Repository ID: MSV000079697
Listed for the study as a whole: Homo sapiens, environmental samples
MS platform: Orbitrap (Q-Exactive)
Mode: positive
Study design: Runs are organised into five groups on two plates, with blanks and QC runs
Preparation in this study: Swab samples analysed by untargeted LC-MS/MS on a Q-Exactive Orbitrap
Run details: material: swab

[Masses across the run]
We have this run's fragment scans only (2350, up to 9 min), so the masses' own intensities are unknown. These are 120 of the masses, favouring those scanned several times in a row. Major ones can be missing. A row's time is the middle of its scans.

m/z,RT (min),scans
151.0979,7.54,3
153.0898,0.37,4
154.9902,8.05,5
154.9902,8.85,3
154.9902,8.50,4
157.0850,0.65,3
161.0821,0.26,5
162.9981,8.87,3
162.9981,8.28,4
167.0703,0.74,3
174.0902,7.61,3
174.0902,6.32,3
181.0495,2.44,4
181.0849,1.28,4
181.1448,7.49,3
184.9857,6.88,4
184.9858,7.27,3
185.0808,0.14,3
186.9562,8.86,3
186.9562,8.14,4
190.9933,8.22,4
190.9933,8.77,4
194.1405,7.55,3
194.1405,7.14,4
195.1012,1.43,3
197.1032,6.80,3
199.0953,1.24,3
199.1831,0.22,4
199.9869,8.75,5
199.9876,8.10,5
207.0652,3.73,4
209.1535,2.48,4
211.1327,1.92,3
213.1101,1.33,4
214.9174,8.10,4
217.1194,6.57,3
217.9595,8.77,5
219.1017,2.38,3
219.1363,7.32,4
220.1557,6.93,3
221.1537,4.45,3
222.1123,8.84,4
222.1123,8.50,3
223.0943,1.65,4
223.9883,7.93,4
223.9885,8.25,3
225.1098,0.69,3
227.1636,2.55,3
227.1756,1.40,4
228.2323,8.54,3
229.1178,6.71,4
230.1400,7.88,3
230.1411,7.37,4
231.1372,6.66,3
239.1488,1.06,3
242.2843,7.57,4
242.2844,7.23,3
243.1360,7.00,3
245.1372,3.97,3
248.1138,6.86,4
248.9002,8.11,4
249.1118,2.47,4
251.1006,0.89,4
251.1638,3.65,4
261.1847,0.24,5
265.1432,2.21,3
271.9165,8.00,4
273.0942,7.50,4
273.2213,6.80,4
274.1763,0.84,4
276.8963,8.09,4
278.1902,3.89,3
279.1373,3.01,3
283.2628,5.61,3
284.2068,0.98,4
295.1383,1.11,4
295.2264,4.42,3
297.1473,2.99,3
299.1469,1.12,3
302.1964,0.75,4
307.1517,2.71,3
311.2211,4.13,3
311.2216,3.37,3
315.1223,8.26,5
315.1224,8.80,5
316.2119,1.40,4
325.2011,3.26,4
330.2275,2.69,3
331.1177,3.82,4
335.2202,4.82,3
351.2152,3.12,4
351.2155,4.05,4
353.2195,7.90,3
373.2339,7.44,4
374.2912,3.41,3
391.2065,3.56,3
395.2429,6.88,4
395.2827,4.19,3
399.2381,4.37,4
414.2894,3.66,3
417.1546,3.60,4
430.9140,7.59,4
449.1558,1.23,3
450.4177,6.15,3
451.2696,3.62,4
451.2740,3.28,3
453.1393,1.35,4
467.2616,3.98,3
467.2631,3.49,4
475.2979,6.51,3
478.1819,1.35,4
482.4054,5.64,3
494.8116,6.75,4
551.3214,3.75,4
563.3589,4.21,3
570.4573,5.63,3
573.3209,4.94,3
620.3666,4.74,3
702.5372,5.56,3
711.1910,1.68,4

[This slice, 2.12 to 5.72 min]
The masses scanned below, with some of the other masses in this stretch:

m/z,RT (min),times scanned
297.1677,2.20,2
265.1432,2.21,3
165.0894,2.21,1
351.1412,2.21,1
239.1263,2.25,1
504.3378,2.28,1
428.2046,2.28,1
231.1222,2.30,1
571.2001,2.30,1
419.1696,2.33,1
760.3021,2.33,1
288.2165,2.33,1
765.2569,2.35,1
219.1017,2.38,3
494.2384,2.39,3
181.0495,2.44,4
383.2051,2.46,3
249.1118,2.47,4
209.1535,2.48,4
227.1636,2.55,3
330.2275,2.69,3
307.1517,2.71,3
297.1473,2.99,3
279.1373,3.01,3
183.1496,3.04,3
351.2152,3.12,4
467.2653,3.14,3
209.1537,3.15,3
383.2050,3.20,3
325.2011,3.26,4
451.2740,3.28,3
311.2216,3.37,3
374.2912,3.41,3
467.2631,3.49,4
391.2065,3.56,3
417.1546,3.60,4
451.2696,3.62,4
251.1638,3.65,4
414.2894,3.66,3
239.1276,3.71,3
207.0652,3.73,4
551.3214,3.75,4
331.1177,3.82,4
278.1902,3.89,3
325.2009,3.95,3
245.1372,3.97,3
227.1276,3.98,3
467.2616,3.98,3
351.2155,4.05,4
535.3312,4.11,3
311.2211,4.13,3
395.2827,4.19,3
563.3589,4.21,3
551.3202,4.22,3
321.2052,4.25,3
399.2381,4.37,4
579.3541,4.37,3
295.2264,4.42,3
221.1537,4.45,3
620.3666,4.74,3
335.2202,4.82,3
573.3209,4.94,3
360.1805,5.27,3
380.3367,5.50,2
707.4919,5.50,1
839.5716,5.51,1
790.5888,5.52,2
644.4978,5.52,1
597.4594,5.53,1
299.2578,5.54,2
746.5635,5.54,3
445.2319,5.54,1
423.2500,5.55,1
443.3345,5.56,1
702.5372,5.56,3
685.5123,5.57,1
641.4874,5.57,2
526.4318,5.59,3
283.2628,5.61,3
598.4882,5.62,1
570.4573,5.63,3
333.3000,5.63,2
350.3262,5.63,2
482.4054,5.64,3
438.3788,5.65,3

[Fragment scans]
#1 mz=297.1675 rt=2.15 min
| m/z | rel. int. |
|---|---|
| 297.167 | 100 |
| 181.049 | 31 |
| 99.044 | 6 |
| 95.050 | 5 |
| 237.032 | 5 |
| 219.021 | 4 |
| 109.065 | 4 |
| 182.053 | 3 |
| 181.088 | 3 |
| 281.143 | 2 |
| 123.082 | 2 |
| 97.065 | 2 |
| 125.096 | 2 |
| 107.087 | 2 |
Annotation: Tentative composition C14H26NaO5+.

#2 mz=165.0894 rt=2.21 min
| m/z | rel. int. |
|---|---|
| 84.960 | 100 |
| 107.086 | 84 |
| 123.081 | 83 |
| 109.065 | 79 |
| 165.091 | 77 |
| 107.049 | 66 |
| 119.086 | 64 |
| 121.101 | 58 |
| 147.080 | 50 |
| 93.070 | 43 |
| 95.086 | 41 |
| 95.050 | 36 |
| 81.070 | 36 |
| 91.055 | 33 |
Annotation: Precursor loses H2O to 147.080. Fragments with one fitting formula: 119.086 C9H11+, 109.065 C7H9O+, 107.086 C8H11+, 107.049 C7H7O+, 95.086 C7H11+, 95.050 C6H7O+, 93.070 C7H9+, 91.055 C7H7+, 81.070 C6H9+. Commonly read as 91.055 (benzyl or tropylium), though other structures fit. Formula: undetermined. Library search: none.

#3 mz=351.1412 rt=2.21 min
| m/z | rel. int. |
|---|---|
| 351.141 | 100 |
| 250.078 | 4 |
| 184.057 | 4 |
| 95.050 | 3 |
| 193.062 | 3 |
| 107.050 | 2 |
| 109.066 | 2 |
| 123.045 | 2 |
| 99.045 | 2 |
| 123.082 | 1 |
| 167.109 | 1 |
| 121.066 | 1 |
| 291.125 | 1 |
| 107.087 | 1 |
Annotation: C16H24NaO7+; most likely C16H24O7 as [M+Na]+. No structure assigned.

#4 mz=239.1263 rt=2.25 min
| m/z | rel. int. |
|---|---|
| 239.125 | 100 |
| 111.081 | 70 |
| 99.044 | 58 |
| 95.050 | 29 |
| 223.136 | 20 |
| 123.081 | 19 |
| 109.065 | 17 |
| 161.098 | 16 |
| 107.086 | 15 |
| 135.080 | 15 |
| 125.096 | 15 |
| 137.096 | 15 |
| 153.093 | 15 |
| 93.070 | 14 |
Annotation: Tentative composition C11H20NaO4+. The call may need more than this one scan. (p = 0.61).
Peak assignments: 239.125 = C11H20NaO4+ precursor; 137.096 = C9H13O+; 111.081 = C7H11O+ (C4H9NaO3 lost); 109.065 = C7H9O+; 107.086 = C8H11+; 99.044 = C5H7O2+ (C6H13NaO2 lost); 95.050 = C6H7O+; 93.070 = C7H9+

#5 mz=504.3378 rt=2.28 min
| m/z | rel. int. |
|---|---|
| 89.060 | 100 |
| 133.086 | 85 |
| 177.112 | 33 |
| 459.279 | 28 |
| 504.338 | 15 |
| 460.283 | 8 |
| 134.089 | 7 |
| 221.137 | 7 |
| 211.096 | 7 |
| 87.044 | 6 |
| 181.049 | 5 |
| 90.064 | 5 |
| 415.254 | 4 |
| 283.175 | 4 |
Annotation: Tentatively CCOCCOCCOCCOCCOCCOCCOCCOCCOCCOCCO (C22H46O11, [M+NH4]+). (p = 0.64). Likely class: Organooxygen compounds.
Structure candidates for C22H46O11 [M+NH4]+, most likely first: CCOCCOCCOCCOCCOCCOCCOCCOCCOCCOCCO, p=64%; OCCOCCOCCOCCOCCCCOCCOCCOCCOCCOCCO, p=3%; not listed, p=33%
Peak assignments: 504.338 = C22H50NO11+ precursor; 459.279 = C20H43O11+ (C2H7N lost); 211.096 = C11H15O4+; 181.049 = C9H9O4+; 177.112 = C8H17O4+; 133.086 = C6H13O3+; 89.060 = C4H9O2+; 87.044 = C4H7O2+

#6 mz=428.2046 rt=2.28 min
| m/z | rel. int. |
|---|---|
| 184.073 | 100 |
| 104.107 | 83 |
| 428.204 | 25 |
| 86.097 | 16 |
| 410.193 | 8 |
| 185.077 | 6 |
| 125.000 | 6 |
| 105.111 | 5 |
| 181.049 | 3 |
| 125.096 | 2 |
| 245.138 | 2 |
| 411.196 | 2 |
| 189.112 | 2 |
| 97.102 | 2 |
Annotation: Likely the lipid LPC 9:1;O2 (C17H34NO9P, [M+H]+). (p = 0.77).
Peak assignments: 428.204 = C17H35NO9P+ precursor; 410.193 = C17H33NO8P+ (H2O lost); 184.073 = C5H15NO4P+; 125.000 = C2H6O4P+; 104.107 = C5H14NO+; 86.097 = C5H12N+

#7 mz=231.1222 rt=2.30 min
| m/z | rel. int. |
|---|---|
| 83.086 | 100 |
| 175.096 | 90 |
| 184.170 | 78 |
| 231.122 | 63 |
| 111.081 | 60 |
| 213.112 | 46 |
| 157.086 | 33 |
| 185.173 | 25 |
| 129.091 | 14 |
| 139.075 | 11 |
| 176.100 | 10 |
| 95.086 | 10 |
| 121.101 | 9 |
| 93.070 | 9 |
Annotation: C11H19O5+; most likely C11H18O5 as [M+H]+. No structure assigned. (p = 0.81).
Structure candidates for C11H18O5 [M+H]+, most likely first: 8-(oxiran-2-ylmethoxy)-8-oxooctanoic acid, O=C(O)CCCCCCC(=O)OCC1CO1, p=23%; not listed, p=77%
Peak assignments: 231.122 = C11H19O5+ precursor; 213.112 = C11H17O4+ (H2O lost); 175.096 = C8H15O4+ (C3H4O lost); 157.086 = C8H13O3+ (C3H6O2 lost); 139.075 = C8H11O2+ (C3H8O3 lost); 129.091 = C7H13O2+ (C4H6O3 lost); 111.081 = C7H11O+ (C4H8O4 lost); 95.086 = C7H11+ (C4H8O5 lost); 93.070 = C7H9+ (C4H10O5 lost); 83.086 = C6H11+ (C5H8O5 lost)

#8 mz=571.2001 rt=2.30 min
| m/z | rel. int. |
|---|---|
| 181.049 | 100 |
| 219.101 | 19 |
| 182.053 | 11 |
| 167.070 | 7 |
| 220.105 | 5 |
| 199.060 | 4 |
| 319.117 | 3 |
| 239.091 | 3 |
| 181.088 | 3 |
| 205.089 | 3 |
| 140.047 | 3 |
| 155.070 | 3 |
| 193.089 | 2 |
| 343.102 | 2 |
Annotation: C26H35O14+; most likely C26H34O14 as [M+H]+. No structure assigned. (p = 0.88).
Peak assignments: 219.101 = C13H15O3+; 181.049 = C9H9O4+; 167.070 = C9H11O3+

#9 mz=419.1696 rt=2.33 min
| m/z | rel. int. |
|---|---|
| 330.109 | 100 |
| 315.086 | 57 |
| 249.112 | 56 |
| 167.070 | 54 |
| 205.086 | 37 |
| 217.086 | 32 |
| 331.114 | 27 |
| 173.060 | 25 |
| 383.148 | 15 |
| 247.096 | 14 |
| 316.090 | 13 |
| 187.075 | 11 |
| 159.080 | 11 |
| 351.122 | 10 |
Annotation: Likely syringaresinol, COc1cc(C2OCC3C(c4cc(OC)c(O)c(OC)c4)OCC23)cc(OC)c1O or a close isomer (C22H26O8, [M+H]+). (p = 0.79).
Structure candidates for C22H26O8 [M+H]+, most likely first: syringaresinol, COc1cc(C2OCC3C(c4cc(OC)c(O)c(OC)c4)OCC23)cc(OC)c1O, p=43%; not listed, p=57%
Peak assignments: 351.122 = C21H19O5+; 330.109 = C18H18O6+•; 315.086 = C17H15O6+ (C5H12O2 lost); 249.112 = C14H17O4+ (C8H10O4 lost); 247.096 = C14H15O4+ (C8H12O4 lost); 217.086 = C13H13O3+; 205.086 = C12H13O3+; 187.075 = C12H11O2+; 173.060 = C11H9O2+; 167.070 = C9H11O3+; 159.080 = C11H11O+

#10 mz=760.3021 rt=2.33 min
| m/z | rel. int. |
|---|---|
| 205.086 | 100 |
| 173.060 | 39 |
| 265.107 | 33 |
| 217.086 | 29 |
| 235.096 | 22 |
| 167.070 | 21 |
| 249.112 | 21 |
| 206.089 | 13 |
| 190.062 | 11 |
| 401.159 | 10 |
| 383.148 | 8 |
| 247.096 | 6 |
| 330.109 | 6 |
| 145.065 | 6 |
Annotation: Eleutheroside E, C34H46O18, [M+NH4]+, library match (level 2). SMILES COc1cc(C2OCC3C(c4cc(OC)c(OC5OC(CO)C(O)C(O)C5O)c(OC)c4)OCC23)cc(OC)c1OC1OC(CO)C(O)C(O)C1O Stereochemistry is not determined.
Peak assignments: 401.159 = C22H25O7+; 383.148 = C22H23O6+; 265.107 = C14H17O5+; 247.096 = C14H15O4+; 235.096 = C13H15O4+; 217.086 = C13H13O3+; 205.086 = C12H13O3+; 190.062 = C11H10O3+•; 173.060 = C11H9O2+; 167.070 = C9H11O3+; 145.065 = C10H9O+

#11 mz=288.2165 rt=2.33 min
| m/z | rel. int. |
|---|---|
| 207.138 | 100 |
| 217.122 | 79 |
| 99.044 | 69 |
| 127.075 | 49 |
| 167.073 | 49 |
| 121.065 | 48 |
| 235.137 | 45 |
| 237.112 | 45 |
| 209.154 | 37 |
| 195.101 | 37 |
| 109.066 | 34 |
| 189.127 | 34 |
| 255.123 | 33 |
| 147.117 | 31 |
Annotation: Composition C15H30NO4+; not identified further. This scan alone may not settle the call. (p = 0.97).
Peak assignments: 209.154 = C13H21O2+; 207.138 = C13H19O2+; 189.127 = C13H17O+; 147.117 = C11H15+; 127.075 = C7H11O2+ (C8H19NO2 lost); 121.065 = C8H9O+; 99.044 = C5H7O2+ (C10H23NO2 lost)

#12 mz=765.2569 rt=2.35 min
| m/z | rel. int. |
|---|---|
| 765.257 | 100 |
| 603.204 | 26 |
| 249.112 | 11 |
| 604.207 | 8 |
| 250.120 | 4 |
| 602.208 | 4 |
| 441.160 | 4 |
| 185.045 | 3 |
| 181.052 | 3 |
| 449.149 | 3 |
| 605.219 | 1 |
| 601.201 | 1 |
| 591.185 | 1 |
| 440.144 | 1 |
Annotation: Comes out with scan 10, and the two masses fit one molecule, C34H46O18, as [M+NH4]+ there and [M+Na]+ here. Likely Eleutheroside E, COc1cc(C2OCC3C(c4cc(OC)c(OC5OC(CO)C(O)C(O)C5O)c(OC)c4)OCC23)cc(OC)c1OC1OC(CO)C(O)C(O)C1O or a close isomer (C34H46O18, [M+Na]+). (p = 0.77).
Peak assignments: 765.257 = C34H46NaO18+ precursor; 603.204 = C28H36NaO13+ (C6H10O5 lost); 602.208 = C23H38O18+•; 601.201 = C23H37O18+ (C11H9Na lost); 591.185 = C32H31O11+; 250.120 = C14H18O4+•; 249.112 = C14H17O4+; 185.045 = C8H9O5+

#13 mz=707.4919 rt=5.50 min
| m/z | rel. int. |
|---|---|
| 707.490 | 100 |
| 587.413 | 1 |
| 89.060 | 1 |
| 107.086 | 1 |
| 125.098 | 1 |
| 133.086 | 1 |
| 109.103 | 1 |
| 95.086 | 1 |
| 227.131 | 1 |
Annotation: C35H72NaO12+; most likely C35H72O12 as [M+Na]+. No structure assigned. This ion alone may not settle the call. (p = 0.75).
Peak assignments: 707.490 = C35H72NaO12+ precursor; 587.413 = C30H60NaO9+ (C5H12O3 lost); 133.086 = C6H13O3+; 107.086 = C8H11+; 95.086 = C7H11+; 89.060 = C4H9O2+

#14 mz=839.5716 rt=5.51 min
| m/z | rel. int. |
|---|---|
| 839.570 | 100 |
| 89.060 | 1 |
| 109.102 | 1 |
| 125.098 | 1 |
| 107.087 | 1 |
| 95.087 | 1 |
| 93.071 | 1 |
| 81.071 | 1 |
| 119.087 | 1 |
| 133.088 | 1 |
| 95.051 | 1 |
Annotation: Tentative composition C41H84NaO15+. This ion alone may not settle the call.

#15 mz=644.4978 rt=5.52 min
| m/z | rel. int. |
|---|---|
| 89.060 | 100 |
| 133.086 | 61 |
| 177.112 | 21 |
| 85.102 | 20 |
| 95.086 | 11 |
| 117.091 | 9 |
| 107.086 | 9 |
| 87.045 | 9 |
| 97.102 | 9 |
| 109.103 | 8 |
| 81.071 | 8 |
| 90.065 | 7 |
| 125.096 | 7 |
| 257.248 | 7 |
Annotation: Tentatively CCCCCCCCCCCCOCCOCCOCCOCCOCCOCCOCCOCCOCCOCCO or a related isomer (C32H66O11, [M+NH4]+). (p = 0.63).
Peak assignments: 257.248 = C16H33O2+; 177.112 = C8H17O4+; 133.086 = C6H13O3+; 117.091 = C6H13O2+; 107.086 = C8H11+; 97.102 = C7H13+; 95.086 = C7H11+; 89.060 = C4H9O2+; 87.045 = C4H7O2+; 85.102 = C6H13+; 81.071 = C6H9+

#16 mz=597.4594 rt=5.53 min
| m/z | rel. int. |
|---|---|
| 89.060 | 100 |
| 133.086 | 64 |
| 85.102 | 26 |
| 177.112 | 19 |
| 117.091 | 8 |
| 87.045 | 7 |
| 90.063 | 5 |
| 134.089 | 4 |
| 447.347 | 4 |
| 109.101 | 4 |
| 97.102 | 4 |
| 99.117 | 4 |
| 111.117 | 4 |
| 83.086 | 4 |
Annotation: Tentative composition C31H65O10+. The call may need more than this one scan. (p = 0.57).
Structure candidates for C31H64O10 [M+H]+, most likely first: CCCCOC(C)COC(C)COC(C)COC(C)COC(C)COC(C)COC(C)COC(C)COC(C)CO, p=9%; CCCCOCC(C)OCC(C)OCC(C)OCC(C)OCC(C)OCC(C)OCC(C)OCC(C)OCC(C)O, p=8%; not listed, p=83%
Peak assignments: 177.112 = C8H17O4+; 133.086 = C6H13O3+; 117.091 = C6H13O2+; 109.101 = C8H13+; 97.102 = C7H13+; 89.060 = C4H9O2+; 87.045 = C4H7O2+; 85.102 = C6H13+

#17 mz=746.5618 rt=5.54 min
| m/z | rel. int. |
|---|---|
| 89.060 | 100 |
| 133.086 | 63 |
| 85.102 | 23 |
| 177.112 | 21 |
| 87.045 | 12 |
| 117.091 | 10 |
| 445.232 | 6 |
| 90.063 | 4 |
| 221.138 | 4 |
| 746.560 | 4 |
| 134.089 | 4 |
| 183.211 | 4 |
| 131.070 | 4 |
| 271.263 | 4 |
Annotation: Tentatively CCCCCCCCCCCCCOCCOCCOCCOCCOCCOCCOCCOCCOCCOCCOCCOCCO or a related isomer (C37H76O13, [M+NH4]+). (p = 0.51).
Structure candidates for C37H76O13 [M+NH4]+, most likely first: CCCCCCCCCCCCCOCCOCCOCCOCCOCCOCCOCCOCCOCCOCCOCCOCCO, p=37%; CC(C)CCCCCCCCCCOCCOCCOCCOCCOCCOCCOCCOCCOCCOCCOCCOCCO, p=4%; not listed, p=59%
Peak assignments: 746.560 = C37H80NO13+ precursor; 221.138 = C10H21O5+; 183.211 = C13H27+; 177.112 = C8H17O4+; 133.086 = C6H13O3+; 117.091 = C6H13O2+; 89.060 = C4H9O2+; 87.045 = C4H7O2+; 85.102 = C6H13+

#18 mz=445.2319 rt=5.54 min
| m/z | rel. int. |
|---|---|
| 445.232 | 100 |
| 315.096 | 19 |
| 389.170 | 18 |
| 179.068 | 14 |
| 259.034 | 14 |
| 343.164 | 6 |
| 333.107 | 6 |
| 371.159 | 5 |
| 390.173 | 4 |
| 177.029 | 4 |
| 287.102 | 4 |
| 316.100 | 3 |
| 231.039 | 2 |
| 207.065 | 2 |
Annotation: Tentatively dibutyl 2-dibutoxyphosphorylbutanedioate, CCCCOC(=O)CC(C(=O)OCCCC)P(=O)(OCCCC)OCCCC (C20H39O7P, [M+Na]+). (p = 0.53).
Structure candidates for C20H39O7P [M+Na]+, most likely first: dibutyl 2-dibutoxyphosphorylbutanedioate, CCCCOC(=O)CC(C(=O)OCCCC)P(=O)(OCCCC)OCCCC, p=53%; CC(C)COC(=O)CC(C(=O)OCC(C)C)P(=O)(OCC(C)C)OCC(C)C (in silico), p=6%; not listed, p=41%
Peak assignments: 445.232 = C20H39NaO7P+ precursor; 389.170 = C16H31NaO7P+ (C4H8 lost); 371.159 = C16H29NaO6P+ (C4H10O lost); 343.164 = C15H29NaO5P+ (C5H10O2 lost); 333.107 = C12H23NaO7P+ (C8H16 lost); 315.096 = C12H21NaO6P+ (C8H18O lost); 287.102 = C11H21NaO5P+ (C9H18O2 lost); 259.034 = C8H13NaO6P+ (C12H26O lost); 231.039 = C7H13NaO5P+; 207.065 = C11H11O4+; 179.068 = C8H12NaO3+; 177.029 = C4H11NaO4P+

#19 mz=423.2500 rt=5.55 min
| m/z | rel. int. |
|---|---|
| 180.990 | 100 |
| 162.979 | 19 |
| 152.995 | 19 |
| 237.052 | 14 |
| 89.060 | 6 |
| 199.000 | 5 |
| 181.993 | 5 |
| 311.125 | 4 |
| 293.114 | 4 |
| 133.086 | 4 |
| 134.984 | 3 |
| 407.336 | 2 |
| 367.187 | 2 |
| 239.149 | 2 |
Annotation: Appears at about the same time as scan 18, and the two masses fit one molecule, C20H39O7P, as [M+Na]+ there and [M+H]+ here. Likely dibutyl 2-dibutoxyphosphorylbutanedioate, CCCCOC(=O)CC(C(=O)OCCCC)P(=O)(OCCCC)OCCCC (C20H39O7P, [M+H]+). (p = 0.75).
Structure candidates for C20H39O7P [M+H]+, most likely first: dibutyl 2-dibutoxyphosphorylbutanedioate, CCCCOC(=O)CC(C(=O)OCCCC)P(=O)(OCCCC)OCCCC, p=75%; not listed, p=25%
Peak assignments: 311.125 = C12H24O7P+ (C8H16 lost); 237.052 = C8H14O6P+ (C12H26O lost); 199.000 = C4H8O7P+; 180.990 = C4H6O6P+; 162.979 = C4H4O5P+; 152.995 = C3H6O5P+; 89.060 = C4H9O2+

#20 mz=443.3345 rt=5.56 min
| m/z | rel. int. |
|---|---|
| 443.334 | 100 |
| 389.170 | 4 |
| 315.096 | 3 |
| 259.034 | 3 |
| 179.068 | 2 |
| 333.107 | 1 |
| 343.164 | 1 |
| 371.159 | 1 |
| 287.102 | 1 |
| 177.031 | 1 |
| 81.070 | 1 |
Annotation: Composition C23H48NaO6+; not identified further. This ion alone may not settle the call.

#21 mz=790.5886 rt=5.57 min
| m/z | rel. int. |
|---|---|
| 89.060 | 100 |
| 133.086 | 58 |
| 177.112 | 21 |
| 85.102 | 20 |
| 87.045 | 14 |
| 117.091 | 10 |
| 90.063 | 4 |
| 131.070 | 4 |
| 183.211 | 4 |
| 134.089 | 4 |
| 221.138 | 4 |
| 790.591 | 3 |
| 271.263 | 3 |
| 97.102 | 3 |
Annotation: C39H84NO14+; most likely C39H80O14 as [M+NH4]+. No structure assigned. (p = 0.84).
Structure candidates for C39H80O14 [M+NH4]+, most likely first: CCCCCCCCCCCCCOCCOCCOCCOCCOCCOCCOCCOCCOCCOCCOCCOCCOCCO, p=45%; CC(C)CCCCCCCCCCOCCOCCOCCOCCOCCOCCOCCOCCOCCOCCOCCOCCOCCO, p=5%; not listed, p=50%
Peak assignments: 790.591 = C39H84NO14+ precursor; 177.112 = C8H17O4+; 133.086 = C6H13O3+; 131.070 = C6H11O3+; 117.091 = C6H13O2+; 89.060 = C4H9O2+; 87.045 = C4H7O2+; 85.102 = C6H13+

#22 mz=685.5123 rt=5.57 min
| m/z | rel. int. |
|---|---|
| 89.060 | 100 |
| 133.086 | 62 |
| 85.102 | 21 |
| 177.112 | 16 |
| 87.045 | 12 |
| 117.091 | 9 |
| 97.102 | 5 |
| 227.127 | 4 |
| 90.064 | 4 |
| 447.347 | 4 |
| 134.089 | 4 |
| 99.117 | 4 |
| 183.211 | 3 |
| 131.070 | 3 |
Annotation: Comes out with scan 13, and together they fit one molecule, C35H72O12, as [M+Na]+ there and [M+H]+ here. From this scan alone: Fragments with one fitting formula: 133.086 C6H13O3+, 117.091 C6H13O2+, 97.102 C7H13+, 89.060 C4H9O2+, 87.045 C4H7O2+, 85.102 C6H13+. Commonly read as 133.086 (polyethylene glycol unit), 89.060 (polyethylene glycol unit), though other structures fit. Formula: undetermined. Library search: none.

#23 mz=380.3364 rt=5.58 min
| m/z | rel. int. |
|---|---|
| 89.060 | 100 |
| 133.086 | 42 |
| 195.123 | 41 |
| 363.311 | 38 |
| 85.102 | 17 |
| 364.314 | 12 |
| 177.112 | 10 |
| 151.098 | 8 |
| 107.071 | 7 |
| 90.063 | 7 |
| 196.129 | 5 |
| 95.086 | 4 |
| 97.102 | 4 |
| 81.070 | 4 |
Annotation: Likely 3,6,9,12-Tetraoxatetracosan-1-ol, CCCCCCCCCCCCOCCOCCOCCOCCO or a close isomer (C20H42O5, [M+NH4]+). (p = 0.81).
Peak assignments: 363.311 = C20H43O5+ (NH3 lost); 195.123 = C8H19O5+ (C12H27N lost); 107.071 = C4H11O3+; 97.102 = C7H13+; 95.086 = C7H11+; 85.102 = C6H13+; 81.070 = C6H9+

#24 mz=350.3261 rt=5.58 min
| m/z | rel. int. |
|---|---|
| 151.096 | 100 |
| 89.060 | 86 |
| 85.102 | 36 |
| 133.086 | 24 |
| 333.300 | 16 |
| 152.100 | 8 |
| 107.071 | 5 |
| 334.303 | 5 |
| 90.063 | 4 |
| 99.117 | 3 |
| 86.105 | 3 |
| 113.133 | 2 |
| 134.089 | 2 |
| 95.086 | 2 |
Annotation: Tentatively 2-[2-(2-tridecoxyethoxy)ethoxy]ethanol, CCCCCCCCCCCCCOCCOCCOCCO or a related isomer (C19H40O4, [M+NH4]+). (p = 0.56).
Peak assignments: 333.300 = C19H41O4+ (NH3 lost); 151.096 = C6H15O4+ (C13H29N lost); 107.071 = C4H11O3+; 85.102 = C6H13+

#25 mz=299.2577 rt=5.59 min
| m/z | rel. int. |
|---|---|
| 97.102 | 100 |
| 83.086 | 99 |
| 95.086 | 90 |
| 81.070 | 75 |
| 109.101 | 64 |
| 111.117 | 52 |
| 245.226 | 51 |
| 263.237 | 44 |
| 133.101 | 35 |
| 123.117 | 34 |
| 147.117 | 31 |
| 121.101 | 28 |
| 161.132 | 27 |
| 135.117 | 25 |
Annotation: C18H35O3+; most likely C18H34O3 as [M+H]+. No structure assigned. (p = 0.80).
Structure candidates for C18H34O3 [M+H]+, most likely first: FA 18:1+1O, CCCCCCCCC1OC1CCCCCCCC(=O)O, p=31%; 10-Oxooctadecanoic acid, CCCCCCCCC(=O)CCCCCCCCC(=O)O, p=5%; 12-Oxooctadecanoic acid, CCCCCCC(=O)CCCCCCCCCCC(=O)O, p=4%; not listed, p=60%
Peak assignments: 263.237 = C18H31O+ (2 H2O lost); 245.226 = C18H29+ (3 H2O lost); 161.132 = C12H17+; 147.117 = C11H15+; 135.117 = C10H15+; 133.101 = C10H13+; 123.117 = C9H15+ (C9H20O3 lost); 111.117 = C8H15+ (C10H20O3 lost); 109.101 = C8H13+ (C10H22O3 lost); 97.102 = C7H13+; 95.086 = C7H11+; 83.086 = C6H11+; 81.070 = C6H9+

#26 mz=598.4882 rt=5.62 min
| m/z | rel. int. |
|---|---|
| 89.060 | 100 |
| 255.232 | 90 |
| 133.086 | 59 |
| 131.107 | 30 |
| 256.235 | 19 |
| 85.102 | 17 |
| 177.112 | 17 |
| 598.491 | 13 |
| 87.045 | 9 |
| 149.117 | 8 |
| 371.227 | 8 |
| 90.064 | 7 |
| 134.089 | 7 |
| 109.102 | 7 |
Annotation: Tentative composition C31H68NO9+. This scan alone may not settle the call. (p = 0.72).
Structure candidates for C31H64O9 [M+NH4]+, most likely first: CCCCCCCCCCCCCCCOCCOCCOCCOCCOCCOCCOCCOCCO, p=24%; CCCCCCCCCCCCOCCOCCOCCOCCOCCOCCOCCOCCOC(C)C, p=3%; not listed, p=73%
Peak assignments: 598.491 = C31H68NO9+ precursor; 371.227 = C16H35O9+; 255.232 = C16H31O2+; 149.117 = C7H17O3+; 131.107 = C7H15O2+; 109.102 = C8H13+; 87.045 = C4H7O2+; 85.102 = C6H13+

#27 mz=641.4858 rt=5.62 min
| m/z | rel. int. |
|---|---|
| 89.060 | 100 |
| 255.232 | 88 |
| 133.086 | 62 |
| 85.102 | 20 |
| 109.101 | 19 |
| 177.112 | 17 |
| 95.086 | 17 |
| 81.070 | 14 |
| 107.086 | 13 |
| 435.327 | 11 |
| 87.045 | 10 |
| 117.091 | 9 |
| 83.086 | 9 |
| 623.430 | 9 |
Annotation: C33H69O11+; most likely C33H68O11 as [M+H]+. No structure assigned. This scan alone may not settle the call. (p = 0.71).
Structure candidates for C33H68O11 [M+H]+, most likely first: C13-Alcohol-10-ethoxylate, CCCCCCCCCCCCCOCCOCCOCCOCCOCCOCCOCCOCCOCCOCCO, p=10%; not listed, p=90%
Peak assignments: 255.232 = C16H31O2+; 177.112 = C8H17O4+; 133.086 = C6H13O3+; 117.091 = C6H13O2+; 109.101 = C8H13+; 107.086 = C8H11+; 95.086 = C7H11+; 89.060 = C4H9O2+; 87.045 = C4H7O2+; 85.102 = C6H13+; 83.086 = C6H11+; 81.070 = C6H9+

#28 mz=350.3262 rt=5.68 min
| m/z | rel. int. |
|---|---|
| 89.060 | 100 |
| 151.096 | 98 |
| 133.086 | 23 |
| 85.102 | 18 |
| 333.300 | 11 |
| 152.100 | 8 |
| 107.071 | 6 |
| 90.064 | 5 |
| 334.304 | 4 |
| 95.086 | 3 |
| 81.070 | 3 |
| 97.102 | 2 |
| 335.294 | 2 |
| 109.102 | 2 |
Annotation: Tentatively 2-[2-(2-tridecoxyethoxy)ethoxy]ethanol, CCCCCCCCCCCCCOCCOCCOCCO or a related isomer (C19H40O4, [M+NH4]+). (p = 0.56). Likely class: Organooxygen compounds.
Peak assignments: 333.300 = C19H41O4+ (NH3 lost); 151.096 = C6H15O4+ (C13H29N lost); 107.071 = C4H11O3+; 85.102 = C6H13+

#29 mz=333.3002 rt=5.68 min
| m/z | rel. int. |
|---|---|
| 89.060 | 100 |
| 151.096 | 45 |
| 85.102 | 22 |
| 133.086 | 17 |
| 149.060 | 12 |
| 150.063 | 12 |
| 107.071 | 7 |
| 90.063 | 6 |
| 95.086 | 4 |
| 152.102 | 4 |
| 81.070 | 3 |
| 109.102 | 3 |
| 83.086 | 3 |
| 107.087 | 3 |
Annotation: Comes out with scan 24, and together they fit one molecule, C19H40O4, as [M+NH4]+ there and [M+H]+ here. Tentatively 2-[2-(2-tridecoxyethoxy)ethoxy]ethanol, CCCCCCCCCCCCCOCCOCCOCCO or a related isomer (C19H40O4, [M+H]+). (p = 0.61).
Peak assignments: 151.096 = C6H15O4+ (C13H26 lost); 107.071 = C4H11O3+; 85.102 = C6H13+

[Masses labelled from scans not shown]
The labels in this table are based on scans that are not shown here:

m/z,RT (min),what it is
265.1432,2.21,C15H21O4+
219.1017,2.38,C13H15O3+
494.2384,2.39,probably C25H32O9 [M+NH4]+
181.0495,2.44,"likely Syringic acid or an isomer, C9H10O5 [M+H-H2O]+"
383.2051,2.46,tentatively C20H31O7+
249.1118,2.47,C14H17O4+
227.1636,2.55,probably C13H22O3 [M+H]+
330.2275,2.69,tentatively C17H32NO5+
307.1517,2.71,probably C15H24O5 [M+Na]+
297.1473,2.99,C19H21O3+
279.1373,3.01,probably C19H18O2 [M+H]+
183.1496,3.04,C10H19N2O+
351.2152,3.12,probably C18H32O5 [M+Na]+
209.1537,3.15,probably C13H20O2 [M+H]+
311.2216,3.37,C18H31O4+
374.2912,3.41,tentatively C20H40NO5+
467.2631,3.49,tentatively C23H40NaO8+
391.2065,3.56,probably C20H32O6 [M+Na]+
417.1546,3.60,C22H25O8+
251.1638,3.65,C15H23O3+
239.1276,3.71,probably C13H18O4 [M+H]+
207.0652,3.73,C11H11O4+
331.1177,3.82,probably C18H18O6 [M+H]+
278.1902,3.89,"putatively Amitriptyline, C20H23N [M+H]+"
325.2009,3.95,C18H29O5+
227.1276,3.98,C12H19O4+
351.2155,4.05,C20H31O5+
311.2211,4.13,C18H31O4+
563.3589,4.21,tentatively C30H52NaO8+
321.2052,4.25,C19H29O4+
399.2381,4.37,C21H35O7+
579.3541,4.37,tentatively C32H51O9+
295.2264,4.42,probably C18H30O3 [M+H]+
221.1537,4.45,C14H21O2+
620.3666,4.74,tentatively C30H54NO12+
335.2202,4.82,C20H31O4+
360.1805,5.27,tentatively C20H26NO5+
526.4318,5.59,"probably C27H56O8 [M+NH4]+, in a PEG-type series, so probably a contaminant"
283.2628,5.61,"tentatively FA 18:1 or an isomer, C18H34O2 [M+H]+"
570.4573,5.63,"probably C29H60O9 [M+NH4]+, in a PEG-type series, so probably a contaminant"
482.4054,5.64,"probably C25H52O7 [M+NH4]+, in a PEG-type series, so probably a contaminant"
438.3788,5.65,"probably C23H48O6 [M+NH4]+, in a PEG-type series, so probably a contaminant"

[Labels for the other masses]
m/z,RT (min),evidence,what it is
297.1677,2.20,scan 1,tentatively C14H26NaO5+
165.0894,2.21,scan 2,unassigned
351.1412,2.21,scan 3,probably C16H24O7 [M+Na]+
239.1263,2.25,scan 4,tentatively C11H20NaO4+
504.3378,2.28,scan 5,"tentatively CCOCCOCCOCCOCCOCCOCCOCCOCCOCCOCCO, C22H46O11 [M+NH4]+, usually a lab contaminant"
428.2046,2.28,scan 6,"likely LPC 9:1;O2, C17H34NO9P [M+H]+"
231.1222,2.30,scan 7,probably C11H18O5 [M+H]+
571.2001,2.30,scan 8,probably C26H34O14 [M+H]+
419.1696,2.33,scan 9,"likely syringaresinol or an isomer, C22H26O8 [M+H]+"
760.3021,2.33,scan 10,"putatively Eleutheroside E or an isomer, C34H46O18 [M+NH4]+"
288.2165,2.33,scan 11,probably C15H30NO4+
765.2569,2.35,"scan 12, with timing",probably [M+Na]+ of the molecule that gives 760.3021 (putatively Eleutheroside E or an isomer)
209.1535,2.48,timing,probably [M+H-H2O]+ of the molecule that gives 227.1636 (C13H22O3)
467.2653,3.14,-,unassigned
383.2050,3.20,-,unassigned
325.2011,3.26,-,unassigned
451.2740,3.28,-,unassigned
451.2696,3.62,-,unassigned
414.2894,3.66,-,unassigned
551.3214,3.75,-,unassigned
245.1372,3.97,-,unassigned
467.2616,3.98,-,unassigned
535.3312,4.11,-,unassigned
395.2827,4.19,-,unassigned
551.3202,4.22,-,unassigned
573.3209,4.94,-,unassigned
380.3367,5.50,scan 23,"likely 3,6,9,12-Tetraoxatetracosan-1-ol or an isomer, C20H42O5 [M+NH4]+, usually a lab contaminant"
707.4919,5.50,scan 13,probably C35H72O12 [M+Na]+
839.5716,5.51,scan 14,tentatively C41H84NaO15+
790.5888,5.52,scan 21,probably C39H80O14 [M+NH4]+
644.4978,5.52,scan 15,"tentatively CCCCCCCCCCCCOCCOCCOCCOCCOCCOCCOCCOCCOCCOCCO or an isomer, C32H66O11 [M+NH4]+, usually a lab contaminant"
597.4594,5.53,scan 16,tentatively C31H65O10+
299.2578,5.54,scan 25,probably C18H34O3 [M+H]+
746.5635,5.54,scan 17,"tentatively CCCCCCCCCCCCCOCCOCCOCCOCCOCCOCCOCCOCCOCCOCCOCCOCCO or an isomer, C37H76O13 [M+NH4]+, usually a lab contaminant"
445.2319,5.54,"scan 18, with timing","probably [M+Na]+ of the molecule that gives 423.2500 (likely dibutyl 2-dibutoxyphosphorylbutanedioate), usually a lab contaminant"
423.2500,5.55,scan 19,"likely dibutyl 2-dibutoxyphosphorylbutanedioate, C20H39O7P [M+H]+, usually a lab contaminant"
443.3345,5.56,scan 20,probably C23H48NaO6+
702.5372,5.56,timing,probably [M+NH4]+ of the molecule that gives 707.4919 (C35H72O12)
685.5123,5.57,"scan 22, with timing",probably [M+H]+ of the molecule that gives 707.4919 (C35H72O12)
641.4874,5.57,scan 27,probably C33H68O11 [M+H]+
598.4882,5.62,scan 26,"tentatively C31H68NO9+, in a PEG-type series, so probably a contaminant"
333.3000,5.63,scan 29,"tentatively 2-[2-(2-tridecoxyethoxy)ethoxy]ethanol or an isomer, C19H40O4 [M+H]+, usually a lab contaminant"
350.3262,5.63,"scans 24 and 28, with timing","probably [M+NH4]+ of the molecule that gives 333.3000 (tentatively 2-[2-(2-tridecoxyethoxy)ethoxy]ethanol or an isomer), usually a lab contaminant"

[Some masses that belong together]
- At 2.33 min, 2 masses probably come from one molecule, putatively Eleutheroside E or an isomer (C34H46O18): 760.3021 [M+NH4]+ and 765.2569 [M+Na]+.
- At 2.55 min, 2 masses probably come from one molecule, C13H22O3: 227.1636 [M+H]+ and 209.1535 [M+H-H2O]+.
- At 5.50 min, 3 masses probably come from one molecule, C35H72O12: 707.4919 [M+Na]+, 685.5123 [M+H]+ and 702.5372 [M+NH4]+.
- At 5.55 min, 2 masses probably come from one molecule, likely dibutyl 2-dibutoxyphosphorylbutanedioate (C20H39O7P), usually a lab contaminant: 423.2500 [M+H]+ and 445.2319 [M+Na]+.
- At 5.63 min, 2 masses probably come from one molecule, tentatively 2-[2-(2-tridecoxyethoxy)ethoxy]ethanol or an isomer (C19H40O4), usually a lab contaminant: 333.3000 [M+H]+ and 350.3262 [M+NH4]+.